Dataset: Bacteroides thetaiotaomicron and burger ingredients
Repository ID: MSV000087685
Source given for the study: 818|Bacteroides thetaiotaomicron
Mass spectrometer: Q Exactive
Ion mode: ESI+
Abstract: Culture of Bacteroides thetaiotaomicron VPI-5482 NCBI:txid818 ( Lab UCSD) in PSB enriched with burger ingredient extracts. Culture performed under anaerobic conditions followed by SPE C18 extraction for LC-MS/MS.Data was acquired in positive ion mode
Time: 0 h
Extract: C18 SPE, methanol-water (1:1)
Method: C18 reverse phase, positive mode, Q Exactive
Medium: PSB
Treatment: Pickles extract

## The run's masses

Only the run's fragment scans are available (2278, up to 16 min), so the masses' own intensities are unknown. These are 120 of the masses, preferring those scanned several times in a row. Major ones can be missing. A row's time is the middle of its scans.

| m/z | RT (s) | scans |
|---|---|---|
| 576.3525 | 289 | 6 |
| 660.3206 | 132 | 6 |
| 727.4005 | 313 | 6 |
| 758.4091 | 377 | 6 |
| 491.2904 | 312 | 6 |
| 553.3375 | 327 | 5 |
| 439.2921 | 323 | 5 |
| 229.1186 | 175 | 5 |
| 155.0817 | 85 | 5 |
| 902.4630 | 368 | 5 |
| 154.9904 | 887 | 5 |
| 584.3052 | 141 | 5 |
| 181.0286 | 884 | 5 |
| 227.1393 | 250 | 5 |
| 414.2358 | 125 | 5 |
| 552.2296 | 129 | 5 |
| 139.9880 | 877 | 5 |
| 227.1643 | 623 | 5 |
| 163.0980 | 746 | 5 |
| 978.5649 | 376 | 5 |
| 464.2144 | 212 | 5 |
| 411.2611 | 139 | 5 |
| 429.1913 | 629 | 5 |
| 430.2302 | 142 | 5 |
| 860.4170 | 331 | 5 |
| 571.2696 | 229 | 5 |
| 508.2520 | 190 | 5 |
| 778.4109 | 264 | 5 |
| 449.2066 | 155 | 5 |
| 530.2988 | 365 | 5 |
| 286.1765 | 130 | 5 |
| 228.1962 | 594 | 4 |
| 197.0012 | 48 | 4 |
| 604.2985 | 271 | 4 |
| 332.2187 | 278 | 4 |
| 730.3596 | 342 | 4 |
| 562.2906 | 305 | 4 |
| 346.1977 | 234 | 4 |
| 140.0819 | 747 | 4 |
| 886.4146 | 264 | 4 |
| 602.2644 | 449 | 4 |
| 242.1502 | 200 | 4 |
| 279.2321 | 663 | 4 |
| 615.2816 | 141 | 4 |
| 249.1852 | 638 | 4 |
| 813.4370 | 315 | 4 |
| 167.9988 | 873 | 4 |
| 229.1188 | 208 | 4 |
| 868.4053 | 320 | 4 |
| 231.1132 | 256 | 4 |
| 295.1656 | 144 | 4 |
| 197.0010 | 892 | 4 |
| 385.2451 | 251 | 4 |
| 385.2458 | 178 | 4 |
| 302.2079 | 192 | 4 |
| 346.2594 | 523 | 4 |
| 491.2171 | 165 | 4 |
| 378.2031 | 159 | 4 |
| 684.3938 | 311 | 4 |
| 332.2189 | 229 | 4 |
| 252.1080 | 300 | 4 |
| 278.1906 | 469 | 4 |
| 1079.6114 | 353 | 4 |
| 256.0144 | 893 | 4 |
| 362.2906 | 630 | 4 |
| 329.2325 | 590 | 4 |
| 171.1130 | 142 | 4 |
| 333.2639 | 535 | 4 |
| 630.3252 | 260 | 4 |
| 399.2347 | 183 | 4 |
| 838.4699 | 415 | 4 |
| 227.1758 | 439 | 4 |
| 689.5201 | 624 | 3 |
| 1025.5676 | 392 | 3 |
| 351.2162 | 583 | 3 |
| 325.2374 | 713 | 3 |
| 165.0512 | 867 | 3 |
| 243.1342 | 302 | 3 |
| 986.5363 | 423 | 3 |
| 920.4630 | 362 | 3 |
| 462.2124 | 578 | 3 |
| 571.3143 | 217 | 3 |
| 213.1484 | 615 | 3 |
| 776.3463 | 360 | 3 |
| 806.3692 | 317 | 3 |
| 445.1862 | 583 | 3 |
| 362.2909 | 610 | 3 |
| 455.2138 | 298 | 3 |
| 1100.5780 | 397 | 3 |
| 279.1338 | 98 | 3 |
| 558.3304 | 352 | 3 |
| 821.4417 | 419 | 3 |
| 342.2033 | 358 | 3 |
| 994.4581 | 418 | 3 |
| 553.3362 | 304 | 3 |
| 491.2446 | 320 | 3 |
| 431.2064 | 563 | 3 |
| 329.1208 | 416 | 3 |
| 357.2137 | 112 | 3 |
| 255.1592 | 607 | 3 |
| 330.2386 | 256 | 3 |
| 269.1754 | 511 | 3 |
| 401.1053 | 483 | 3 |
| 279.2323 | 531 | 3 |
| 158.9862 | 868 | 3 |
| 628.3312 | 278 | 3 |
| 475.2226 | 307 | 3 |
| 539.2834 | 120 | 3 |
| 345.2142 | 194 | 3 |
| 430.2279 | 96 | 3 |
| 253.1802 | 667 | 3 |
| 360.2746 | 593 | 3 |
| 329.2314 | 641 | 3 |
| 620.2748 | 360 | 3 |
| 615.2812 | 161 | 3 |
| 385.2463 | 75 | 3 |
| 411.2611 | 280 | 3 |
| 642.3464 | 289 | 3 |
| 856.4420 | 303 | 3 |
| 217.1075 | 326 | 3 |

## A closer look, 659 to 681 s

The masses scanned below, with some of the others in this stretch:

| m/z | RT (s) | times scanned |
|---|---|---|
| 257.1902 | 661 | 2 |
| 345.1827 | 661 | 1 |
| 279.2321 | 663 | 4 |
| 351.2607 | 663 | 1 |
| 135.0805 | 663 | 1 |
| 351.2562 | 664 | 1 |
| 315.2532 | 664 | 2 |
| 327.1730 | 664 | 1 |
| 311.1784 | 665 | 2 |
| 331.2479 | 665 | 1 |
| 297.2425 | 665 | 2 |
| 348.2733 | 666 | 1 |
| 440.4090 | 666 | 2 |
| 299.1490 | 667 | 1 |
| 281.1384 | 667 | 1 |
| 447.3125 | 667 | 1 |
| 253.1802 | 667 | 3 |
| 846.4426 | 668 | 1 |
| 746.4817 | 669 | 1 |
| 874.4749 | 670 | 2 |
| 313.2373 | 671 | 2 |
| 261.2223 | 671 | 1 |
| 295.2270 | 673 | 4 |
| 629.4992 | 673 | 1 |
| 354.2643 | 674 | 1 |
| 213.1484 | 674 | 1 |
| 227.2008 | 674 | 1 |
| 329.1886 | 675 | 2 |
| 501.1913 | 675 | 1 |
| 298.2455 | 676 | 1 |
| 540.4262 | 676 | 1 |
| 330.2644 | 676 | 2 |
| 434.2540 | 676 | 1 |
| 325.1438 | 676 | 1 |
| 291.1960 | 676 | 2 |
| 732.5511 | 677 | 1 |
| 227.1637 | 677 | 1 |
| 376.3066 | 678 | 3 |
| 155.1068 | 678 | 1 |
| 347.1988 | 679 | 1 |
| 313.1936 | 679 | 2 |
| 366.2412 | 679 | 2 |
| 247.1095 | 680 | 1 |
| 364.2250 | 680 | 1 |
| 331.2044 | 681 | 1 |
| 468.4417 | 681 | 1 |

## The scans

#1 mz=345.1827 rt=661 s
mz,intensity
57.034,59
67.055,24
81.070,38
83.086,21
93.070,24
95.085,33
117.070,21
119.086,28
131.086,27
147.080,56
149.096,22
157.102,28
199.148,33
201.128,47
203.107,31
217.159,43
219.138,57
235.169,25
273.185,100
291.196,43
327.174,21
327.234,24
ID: Ion formula probably C18H30ClO4+. Another ion of the same compound would help confirm this.
Fragment ions:
- 57.034 = C3H5O+
- 67.055 = C5H7+
- 81.070 = C6H9+
- 83.086 = C6H11+
- 93.070 = C7H9+
- 95.085 = C7H11+
- 117.070 = C9H9+
- 119.086 = C9H11+
- 131.086 = C10H11+
- 147.080 = C10H11O+
- 149.096 = C10H13O+
- 157.102 = C12H13+
- 199.148 = C15H19+
- 217.159 = C15H21O+
- 235.169 = C15H23O2+
- 273.185 = C18H25O2+
- 291.196 = C18H27O3+

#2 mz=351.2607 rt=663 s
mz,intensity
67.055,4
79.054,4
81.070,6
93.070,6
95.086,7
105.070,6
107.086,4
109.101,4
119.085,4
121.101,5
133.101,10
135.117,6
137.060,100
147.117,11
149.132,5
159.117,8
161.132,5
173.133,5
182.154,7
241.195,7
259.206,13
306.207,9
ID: Small ions: 147.117 C11H15+, 137.060 C8H9O2+, 135.117 C10H15+, 133.101 C10H13+, 121.101 C9H13+, 105.070 C8H9+, 95.086 C7H11+, 93.070 C7H9+, 81.070 C6H9+.

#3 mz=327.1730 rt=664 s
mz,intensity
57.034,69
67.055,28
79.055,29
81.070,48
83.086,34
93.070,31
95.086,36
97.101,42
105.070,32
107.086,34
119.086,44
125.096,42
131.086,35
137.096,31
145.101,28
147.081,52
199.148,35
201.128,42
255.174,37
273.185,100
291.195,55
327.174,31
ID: Ion formula probably C18H28ClO3+.
Fragment ions:
- 57.034 = C3H5O+
- 67.055 = C5H7+
- 79.055 = C6H7+
- 81.070 = C6H9+
- 83.086 = C6H11+
- 93.070 = C7H9+
- 95.086 = C7H11+
- 97.101 = C7H13+
- 105.070 = C8H9+
- 107.086 = C8H11+
- 119.086 = C9H11+
- 125.096 = C8H13O+
- 131.086 = C10H11+
- 137.096 = C9H13O+
- 145.101 = C11H13+
- 147.081 = C10H11O+
- 199.148 = C15H19+
- 255.174 = C18H23O+
- 273.185 = C18H25O2+
- 291.195 = C18H27O3+ loss of HCl
- 327.174 = C18H28ClO3+ precursor

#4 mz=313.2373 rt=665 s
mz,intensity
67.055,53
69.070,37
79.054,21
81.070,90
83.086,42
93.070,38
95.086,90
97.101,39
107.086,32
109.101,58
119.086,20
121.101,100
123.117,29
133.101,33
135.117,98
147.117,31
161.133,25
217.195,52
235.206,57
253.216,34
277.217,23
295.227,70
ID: Level 3: related to FA 18:2;O, with +O (+15.9949 Da). Likely C18H32O4, observed as [M+H]+. Likely change: an extra oxygen (hydroxylated or oxidized form). The scaffold is a hypothesis.
Fragment ions:
- 67.055 = C5H7+
- 69.070 = C5H9+
- 79.054 = C6H7+
- 81.070 = C6H9+
- 83.086 = C6H11+
- 93.070 = C7H9+
- 95.086 = C7H11+
- 97.101 = C7H13+
- 107.086 = C8H11+
- 109.101 = C8H13+
- 119.086 = C9H11+
- 121.101 = C9H13+
- 123.117 = C9H15+
- 133.101 = C10H13+
- 135.117 = C10H15+
- 147.117 = C11H15+
- 161.133 = C12H17+
- 277.217 = C18H29O2+ loss of 2 H2O
- 295.227 = C18H31O3+ loss of H2O

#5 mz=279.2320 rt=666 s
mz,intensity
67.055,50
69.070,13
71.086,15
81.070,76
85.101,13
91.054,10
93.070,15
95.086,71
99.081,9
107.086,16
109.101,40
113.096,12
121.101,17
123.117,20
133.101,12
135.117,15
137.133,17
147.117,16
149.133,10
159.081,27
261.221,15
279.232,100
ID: The ion is C18H31O2+.
Fragment ions:
- 67.055 = C5H7+
- 69.070 = C5H9+
- 71.086 = C5H11+
- 81.070 = C6H9+
- 85.101 = C6H13+
- 91.054 = C7H7+
- 93.070 = C7H9+
- 95.086 = C7H11+
- 99.081 = C6H11O+
- 107.086 = C8H11+
- 109.101 = C8H13+
- 113.096 = C7H13O+
- 121.101 = C9H13+
- 123.117 = C9H15+
- 133.101 = C10H13+
- 135.117 = C10H15+
- 137.133 = C10H17+
- 147.117 = C11H15+
- 149.133 = C11H17+
- 261.221 = C18H29O+ loss of H2O
- 279.232 = C18H31O2+ precursor

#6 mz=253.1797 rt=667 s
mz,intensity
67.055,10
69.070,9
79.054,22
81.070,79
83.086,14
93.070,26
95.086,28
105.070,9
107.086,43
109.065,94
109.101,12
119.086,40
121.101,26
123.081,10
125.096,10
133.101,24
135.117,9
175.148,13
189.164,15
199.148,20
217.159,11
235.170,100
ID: The ion is C15H25O3+.
Fragment ions:
- 67.055 = C5H7+
- 69.070 = C5H9+
- 79.054 = C6H7+
- 81.070 = C6H9+
- 83.086 = C6H11+
- 93.070 = C7H9+
- 95.086 = C7H11+
- 105.070 = C8H9+
- 107.086 = C8H11+
- 109.065 = C7H9O+
- 109.101 = C8H13+
- 119.086 = C9H11+
- 121.101 = C9H13+
- 123.081 = C8H11O+
- 125.096 = C8H13O+
- 133.101 = C10H13+
- 135.117 = C10H15+
- 175.148 = C13H19+ loss of C2H6O3
- 189.164 = C14H21+ loss of CH2O2 + H2O
- 199.148 = C15H19+ loss of 3 H2O
- 217.159 = C15H21O+ loss of 2 H2O
- 235.170 = C15H23O2+ loss of H2O

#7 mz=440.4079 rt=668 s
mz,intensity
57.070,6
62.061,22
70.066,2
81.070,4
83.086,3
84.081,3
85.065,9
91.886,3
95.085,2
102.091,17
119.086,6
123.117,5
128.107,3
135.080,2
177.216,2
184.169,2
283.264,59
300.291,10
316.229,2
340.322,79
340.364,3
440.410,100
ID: Ion C27H54NO3+, likely [M+H]+ of C27H53NO3; structure open.
Candidates for C27H53NO3 [M+H]+, with the chance of each:
- CCCCCCCCCCCCCCCC(=O)OCCN1C(C)(C)CC(O)CC1(C)C (in silico) (20%)
- none of these (80%)
Fragment ions:
- 57.070 = C4H9+
- 62.061 = C2H8NO+
- 81.070 = C6H9+
- 83.086 = C6H11+
- 85.065 = C5H9O+
- 102.091 = C5H12NO+
- 119.086 = C9H11+
- 123.117 = C9H15+
- 283.264 = C18H35O2+
- 300.291 = C18H38NO2+
- 340.322 = C21H42NO2+
- 440.410 = C27H54NO3+ precursor

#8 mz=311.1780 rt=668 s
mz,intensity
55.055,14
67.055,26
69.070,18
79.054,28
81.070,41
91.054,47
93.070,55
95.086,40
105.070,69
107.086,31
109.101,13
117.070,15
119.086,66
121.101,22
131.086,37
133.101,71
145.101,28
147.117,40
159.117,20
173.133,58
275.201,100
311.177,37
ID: Ion formula probably C18H28ClO2+.
Fragment ions:
- 55.055 = C4H7+
- 67.055 = C5H7+
- 69.070 = C5H9+
- 79.054 = C6H7+
- 81.070 = C6H9+
- 91.054 = C7H7+
- 93.070 = C7H9+
- 95.086 = C7H11+
- 105.070 = C8H9+
- 107.086 = C8H11+
- 109.101 = C8H13+
- 117.070 = C9H9+
- 119.086 = C9H11+
- 121.101 = C9H13+
- 131.086 = C10H11+
- 133.101 = C10H13+
- 145.101 = C11H13+
- 147.117 = C11H15+
- 159.117 = C12H15+
- 173.133 = C13H17+
- 275.201 = C18H27O2+ loss of HCl
- 311.177 = C18H28ClO2+ precursor

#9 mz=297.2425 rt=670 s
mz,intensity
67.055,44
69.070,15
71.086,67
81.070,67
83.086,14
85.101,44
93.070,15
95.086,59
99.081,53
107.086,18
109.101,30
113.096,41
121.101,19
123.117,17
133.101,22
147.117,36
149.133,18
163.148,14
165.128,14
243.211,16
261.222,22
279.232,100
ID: The ion is C18H33O3+.
Fragment ions:
- 67.055 = C5H7+
- 69.070 = C5H9+
- 71.086 = C5H11+
- 81.070 = C6H9+
- 83.086 = C6H11+
- 85.101 = C6H13+
- 93.070 = C7H9+
- 95.086 = C7H11+
- 99.081 = C6H11O+
- 107.086 = C8H11+
- 109.101 = C8H13+
- 113.096 = C7H13O+
- 121.101 = C9H13+
- 123.117 = C9H15+
- 133.101 = C10H13+
- 147.117 = C11H15+
- 149.133 = C11H17+
- 163.148 = C12H19+
- 165.128 = C11H17O+
- 243.211 = C18H27+ loss of 3 H2O
- 261.222 = C18H29O+ loss of 2 H2O
- 279.232 = C18H31O2+ loss of H2O

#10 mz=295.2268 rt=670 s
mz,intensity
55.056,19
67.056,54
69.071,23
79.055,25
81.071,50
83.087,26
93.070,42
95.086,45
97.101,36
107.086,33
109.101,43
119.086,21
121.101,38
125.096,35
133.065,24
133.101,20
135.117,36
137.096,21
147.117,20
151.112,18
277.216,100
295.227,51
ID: The ion is C18H31O3+.
Fragment ions:
- 93.070 = C7H9+
- 95.086 = C7H11+
- 97.101 = C7H13+
- 107.086 = C8H11+
- 109.101 = C8H13+
- 119.086 = C9H11+
- 121.101 = C9H13+
- 125.096 = C8H13O+
- 133.065 = C9H9O+
- 133.101 = C10H13+
- 135.117 = C10H15+
- 137.096 = C9H13O+
- 147.117 = C11H15+
- 151.112 = C10H15O+
- 277.216 = C18H29O2+ loss of H2O
- 295.227 = C18H31O3+ precursor

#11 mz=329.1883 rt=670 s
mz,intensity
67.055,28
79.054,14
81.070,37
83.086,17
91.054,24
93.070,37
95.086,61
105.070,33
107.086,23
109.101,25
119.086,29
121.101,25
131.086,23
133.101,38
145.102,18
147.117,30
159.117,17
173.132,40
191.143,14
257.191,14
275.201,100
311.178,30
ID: Losses from the precursor: H2O to 311.178. Small ions: 173.132 C13H17+, 159.117 C12H15+, 147.117 C11H15+, 133.101 C10H13+, 131.086 C10H11+, 121.101 C9H13+, 119.086 C9H11+, 109.101 C8H13+, 107.086 C8H11+, 105.070 C8H9+, 95.086 C7H11+, 93.070 C7H9+, 91.054 C7H7+, 83.086 C6H11+, 81.070 C6H9+, 79.054 C6H7+, 67.055 C5H7+. Commonly read as 91.054 (benzyl or tropylium), though other structures fit. Candidate ion formulas, none certain: C18H30ClO3+ 0.13.

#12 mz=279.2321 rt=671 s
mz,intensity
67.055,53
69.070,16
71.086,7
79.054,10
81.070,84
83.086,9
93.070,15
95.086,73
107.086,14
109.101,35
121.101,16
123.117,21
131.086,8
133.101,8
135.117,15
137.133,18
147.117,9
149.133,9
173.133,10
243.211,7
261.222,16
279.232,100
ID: The ion is C18H31O2+.
Fragment ions:
- 67.055 = C5H7+
- 69.070 = C5H9+
- 71.086 = C5H11+
- 79.054 = C6H7+
- 81.070 = C6H9+
- 83.086 = C6H11+
- 93.070 = C7H9+
- 95.086 = C7H11+
- 107.086 = C8H11+
- 109.101 = C8H13+
- 121.101 = C9H13+
- 123.117 = C9H15+
- 131.086 = C10H11+
- 133.101 = C10H13+
- 135.117 = C10H15+
- 137.133 = C10H17+
- 147.117 = C11H15+
- 149.133 = C11H17+
- 243.211 = C18H27+ loss of 2 H2O
- 261.222 = C18H29O+ loss of H2O
- 279.232 = C18H31O2+ precursor

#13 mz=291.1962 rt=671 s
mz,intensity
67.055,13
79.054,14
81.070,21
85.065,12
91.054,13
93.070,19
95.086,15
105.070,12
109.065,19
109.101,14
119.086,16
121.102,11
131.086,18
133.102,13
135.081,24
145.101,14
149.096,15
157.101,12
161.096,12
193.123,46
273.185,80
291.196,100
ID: The ion is C18H27O3+.
Fragment ions:
- 67.055 = C5H7+
- 79.054 = C6H7+
- 81.070 = C6H9+
- 85.065 = C5H9O+
- 91.054 = C7H7+
- 93.070 = C7H9+
- 95.086 = C7H11+
- 105.070 = C8H9+
- 109.065 = C7H9O+
- 109.101 = C8H13+
- 119.086 = C9H11+
- 121.102 = C9H13+
- 131.086 = C10H11+
- 133.102 = C10H13+
- 135.081 = C9H11O+
- 145.101 = C11H13+
- 149.096 = C10H13O+
- 157.101 = C12H13+
- 161.096 = C11H13O+
- 193.123 = C12H17O2+ loss of C6H10O
- 273.185 = C18H25O2+ loss of H2O
- 291.196 = C18H27O3+ precursor

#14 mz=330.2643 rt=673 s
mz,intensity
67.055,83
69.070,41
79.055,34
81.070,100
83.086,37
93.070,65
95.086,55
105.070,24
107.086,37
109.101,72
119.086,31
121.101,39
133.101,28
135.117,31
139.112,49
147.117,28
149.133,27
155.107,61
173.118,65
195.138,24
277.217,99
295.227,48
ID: Ion C18H36NO4+, likely [M+NH4]+ of C18H32O4; structure open.
Fragment ions:
- 67.055 = C5H7+
- 69.070 = C5H9+
- 79.055 = C6H7+
- 81.070 = C6H9+
- 83.086 = C6H11+
- 93.070 = C7H9+
- 95.086 = C7H11+
- 105.070 = C8H9+
- 107.086 = C8H11+
- 109.101 = C8H13+
- 119.086 = C9H11+
- 121.101 = C9H13+
- 133.101 = C10H13+
- 135.117 = C10H15+
- 139.112 = C9H15O+
- 147.117 = C11H15+
- 149.133 = C11H17+
- 155.107 = C9H15O2+
- 173.118 = C9H17O3+
- 277.217 = C18H29O2+ loss of 2 H2O + NH3
- 295.227 = C18H31O3+ loss of H2O + NH3

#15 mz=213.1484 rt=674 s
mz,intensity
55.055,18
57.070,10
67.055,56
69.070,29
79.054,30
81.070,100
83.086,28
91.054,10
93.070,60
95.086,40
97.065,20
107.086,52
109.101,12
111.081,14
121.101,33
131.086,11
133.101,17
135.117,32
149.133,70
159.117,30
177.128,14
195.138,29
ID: The ion is C12H21O3+.
Candidates for C12H22O4 [M+H-H2O]+, with the chance of each:
- Dodecanedioic acid, O=C(O)CCCCCCCCCCC(=O)O (13%)
- none of these (87%)
Fragment ions:
- 55.055 = C4H7+
- 57.070 = C4H9+
- 67.055 = C5H7+
- 69.070 = C5H9+
- 79.054 = C6H7+
- 81.070 = C6H9+
- 83.086 = C6H11+
- 91.054 = C7H7+
- 93.070 = C7H9+
- 95.086 = C7H11+
- 97.065 = C6H9O+
- 107.086 = C8H11+
- 109.101 = C8H13+
- 111.081 = C7H11O+
- 121.101 = C9H13+ loss of C3H8O3
- 131.086 = C10H11+
- 133.101 = C10H13+
- 135.117 = C10H15+ loss of C2H6O3
- 149.133 = C11H17+ loss of CH2O2 + H2O
- 159.117 = C12H15+ loss of 3 H2O
- 177.128 = C12H17O+ loss of 2 H2O
- 195.138 = C12H19O2+ loss of H2O

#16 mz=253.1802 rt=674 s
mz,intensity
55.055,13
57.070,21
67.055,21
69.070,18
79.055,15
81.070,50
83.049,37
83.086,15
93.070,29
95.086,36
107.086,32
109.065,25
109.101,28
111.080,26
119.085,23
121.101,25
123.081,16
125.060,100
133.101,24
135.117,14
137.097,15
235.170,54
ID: The ion is C15H25O3+.
Fragment ions:
- 55.055 = C4H7+
- 57.070 = C4H9+
- 67.055 = C5H7+
- 69.070 = C5H9+
- 79.055 = C6H7+
- 81.070 = C6H9+
- 83.049 = C5H7O+
- 83.086 = C6H11+
- 93.070 = C7H9+
- 95.086 = C7H11+
- 107.086 = C8H11+
- 109.065 = C7H9O+
- 109.101 = C8H13+
- 111.080 = C7H11O+
- 119.085 = C9H11+
- 121.101 = C9H13+
- 123.081 = C8H11O+
- 125.060 = C7H9O2+
- 133.101 = C10H13+
- 135.117 = C10H15+
- 137.097 = C9H13O+
- 235.170 = C15H23O2+ loss of H2O

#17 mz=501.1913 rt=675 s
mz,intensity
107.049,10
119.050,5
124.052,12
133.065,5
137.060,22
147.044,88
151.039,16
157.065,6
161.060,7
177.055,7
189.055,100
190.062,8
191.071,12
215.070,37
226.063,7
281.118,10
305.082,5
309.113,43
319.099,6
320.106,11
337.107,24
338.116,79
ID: Candidate ion formulas, none certain: C30H29O7+ 0.89. Assuming C30H29O7+: assigned ions: 337.107 C20H17O5+, 309.113 C19H17O4+, 305.082 C19H13O4+, 281.118 C18H17O3+, 215.070 C13H11O3+, 191.071 C11H11O3+, 189.055 C11H9O3+, 177.055 C10H9O3+, 161.060 C10H9O2+, 157.065 C11H9O+, 151.039 C8H7O3+, 147.044 C9H7O2+, 137.060 C8H9O2+, 133.065 C9H9O+, 119.050 C8H7O+, 107.049 C7H7O+.

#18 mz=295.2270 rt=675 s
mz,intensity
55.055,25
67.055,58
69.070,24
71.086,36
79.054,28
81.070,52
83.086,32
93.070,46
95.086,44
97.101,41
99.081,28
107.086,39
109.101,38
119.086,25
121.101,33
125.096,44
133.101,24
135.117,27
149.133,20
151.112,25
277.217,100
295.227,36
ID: The ion is C18H31O3+.
Fragment ions:
- 55.055 = C4H7+
- 67.055 = C5H7+
- 69.070 = C5H9+
- 71.086 = C5H11+
- 79.054 = C6H7+
- 81.070 = C6H9+
- 83.086 = C6H11+
- 93.070 = C7H9+
- 95.086 = C7H11+
- 97.101 = C7H13+
- 99.081 = C6H11O+
- 107.086 = C8H11+
- 109.101 = C8H13+
- 119.086 = C9H11+
- 121.101 = C9H13+
- 125.096 = C8H13O+
- 133.101 = C10H13+
- 135.117 = C10H15+
- 149.133 = C11H17+
- 151.112 = C10H15O+
- 277.217 = C18H29O2+ loss of H2O
- 295.227 = C18H31O3+ precursor

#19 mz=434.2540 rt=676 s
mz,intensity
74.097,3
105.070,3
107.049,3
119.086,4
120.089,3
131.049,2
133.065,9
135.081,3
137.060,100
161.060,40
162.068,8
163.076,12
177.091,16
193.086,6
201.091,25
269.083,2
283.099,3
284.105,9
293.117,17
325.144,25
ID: Ion C24H36NO6+, likely [M+NH4]+ of C24H32O6; structure open.
Candidates for C24H32O6 [M+NH4]+, with the chance of each:
- C=CCc1ccc(OC(CO)C(OCCCC)c2ccc(O)c(OC)c2)c(OC)c1 (in silico) (17%)
- none of these (83%)
Fragment ions:
- 119.086 = C9H11+
- 133.065 = C9H9O+
- 137.060 = C8H9O2+
- 161.060 = C10H9O2+
- 163.076 = C10H11O2+
- 177.091 = C11H13O2+
- 193.086 = C11H13O3+
- 201.091 = C13H13O2+

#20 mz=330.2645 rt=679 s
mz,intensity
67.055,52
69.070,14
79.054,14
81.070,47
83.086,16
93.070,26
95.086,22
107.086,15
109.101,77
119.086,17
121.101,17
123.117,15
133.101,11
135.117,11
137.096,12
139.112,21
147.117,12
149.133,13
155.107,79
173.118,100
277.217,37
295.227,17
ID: The ion is C18H36NO4+.
Fragment ions:
- 67.055 = C5H7+
- 69.070 = C5H9+
- 79.054 = C6H7+
- 81.070 = C6H9+
- 83.086 = C6H11+
- 93.070 = C7H9+
- 95.086 = C7H11+
- 107.086 = C8H11+
- 109.101 = C8H13+
- 119.086 = C9H11+
- 121.101 = C9H13+
- 123.117 = C9H15+
- 133.101 = C10H13+
- 135.117 = C10H15+
- 137.096 = C9H13O+
- 139.112 = C9H15O+
- 147.117 = C11H15+
- 149.133 = C11H17+
- 155.107 = C9H15O2+
- 173.118 = C9H17O3+
- 277.217 = C18H29O2+ loss of 2 H2O + NH3
- 295.227 = C18H31O3+ loss of H2O + NH3

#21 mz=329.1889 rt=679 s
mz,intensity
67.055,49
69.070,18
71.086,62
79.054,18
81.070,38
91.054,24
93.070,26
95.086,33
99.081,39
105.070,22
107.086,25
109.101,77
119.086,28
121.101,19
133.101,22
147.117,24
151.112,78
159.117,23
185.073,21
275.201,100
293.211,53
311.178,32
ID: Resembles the [M+H]+ spectrum of FA 18:3;O (m/z 295.2268); the precursor differs by +Cl -H. Likely C18H29ClO3, observed as [M+H]+. The formula is firmer than the structure.
Fragment ions:
- 67.055 = C5H7+
- 69.070 = C5H9+
- 71.086 = C5H11+
- 79.054 = C6H7+
- 81.070 = C6H9+
- 91.054 = C7H7+
- 93.070 = C7H9+
- 95.086 = C7H11+
- 99.081 = C6H11O+
- 105.070 = C8H9+
- 107.086 = C8H11+
- 109.101 = C8H13+
- 119.086 = C9H11+
- 121.101 = C9H13+
- 133.101 = C10H13+
- 147.117 = C11H15+
- 151.112 = C10H15O+
- 159.117 = C12H15+
- 185.073 = C10H14ClO+
- 311.178 = C18H28ClO2+ loss of H2O

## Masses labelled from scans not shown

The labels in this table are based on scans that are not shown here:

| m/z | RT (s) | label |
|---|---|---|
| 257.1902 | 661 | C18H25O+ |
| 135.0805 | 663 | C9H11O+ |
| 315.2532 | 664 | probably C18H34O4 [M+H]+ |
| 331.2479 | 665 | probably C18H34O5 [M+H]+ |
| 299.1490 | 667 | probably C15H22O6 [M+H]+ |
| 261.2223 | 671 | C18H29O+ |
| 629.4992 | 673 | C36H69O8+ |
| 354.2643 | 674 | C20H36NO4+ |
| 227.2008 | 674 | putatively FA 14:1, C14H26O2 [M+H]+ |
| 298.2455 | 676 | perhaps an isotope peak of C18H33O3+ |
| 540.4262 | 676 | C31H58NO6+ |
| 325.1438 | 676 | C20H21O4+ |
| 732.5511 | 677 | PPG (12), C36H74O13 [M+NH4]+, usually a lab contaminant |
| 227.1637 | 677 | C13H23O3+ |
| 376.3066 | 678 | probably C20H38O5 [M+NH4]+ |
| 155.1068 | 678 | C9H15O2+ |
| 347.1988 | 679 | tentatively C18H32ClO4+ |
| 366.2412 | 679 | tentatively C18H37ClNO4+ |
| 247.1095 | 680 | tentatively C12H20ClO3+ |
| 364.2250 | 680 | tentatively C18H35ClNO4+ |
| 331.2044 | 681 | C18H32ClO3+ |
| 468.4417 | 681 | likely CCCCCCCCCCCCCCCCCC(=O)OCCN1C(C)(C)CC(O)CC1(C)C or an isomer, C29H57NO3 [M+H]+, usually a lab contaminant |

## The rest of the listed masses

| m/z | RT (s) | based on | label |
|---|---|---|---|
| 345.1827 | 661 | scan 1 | tentatively C18H30ClO4+ |
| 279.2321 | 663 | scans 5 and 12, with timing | probably [M+H-2H2O]+ of the molecule that gives 315.2532 (C18H34O4) |
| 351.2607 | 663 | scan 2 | no label |
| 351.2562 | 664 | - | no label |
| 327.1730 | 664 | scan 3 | tentatively C18H28ClO3+ |
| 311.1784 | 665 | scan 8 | tentatively C18H28ClO2+ |
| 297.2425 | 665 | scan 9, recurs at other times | C18H33O3+ (perhaps background, or a peak's tail) |
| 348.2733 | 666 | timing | probably [M+NH4]+ of the molecule that gives 331.2479 (C18H34O5) |
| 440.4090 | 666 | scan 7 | probably C27H53NO3 [M+H]+ |
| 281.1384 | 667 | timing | probably [M+H-H2O]+ of the molecule that gives 299.1490 (C15H22O6) |
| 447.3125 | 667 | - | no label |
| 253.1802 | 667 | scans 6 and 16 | C15H25O3+ |
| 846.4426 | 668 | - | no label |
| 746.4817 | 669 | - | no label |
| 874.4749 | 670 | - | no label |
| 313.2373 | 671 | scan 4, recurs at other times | probably C18H32O4 [M+H]+ (perhaps background, or a peak's tail) |
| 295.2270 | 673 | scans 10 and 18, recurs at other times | C18H31O3+ (perhaps background, or a peak's tail) |
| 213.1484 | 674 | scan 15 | C12H21O3+ |
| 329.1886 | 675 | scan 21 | probably C18H29ClO3 [M+H]+ |
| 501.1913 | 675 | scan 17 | no label |
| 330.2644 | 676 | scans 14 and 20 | probably C18H32O4 [M+NH4]+ |
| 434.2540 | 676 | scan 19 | probably C24H32O6 [M+NH4]+ |
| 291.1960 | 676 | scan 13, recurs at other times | C18H27O3+ (perhaps background, or a peak's tail) |
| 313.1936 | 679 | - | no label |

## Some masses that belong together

- At 664 s, 2 masses probably come from one molecule, C18H34O4: 315.2532 [M+H]+ and 279.2321 [M+H-2H2O]+.
- At 665 s, 2 masses probably come from one molecule, C18H34O5: 331.2479 [M+H]+ and 348.2733 [M+NH4]+.
- At 667 s, 2 masses probably come from one molecule, C15H22O6: 299.1490 [M+H]+ and 281.1384 [M+H-H2O]+.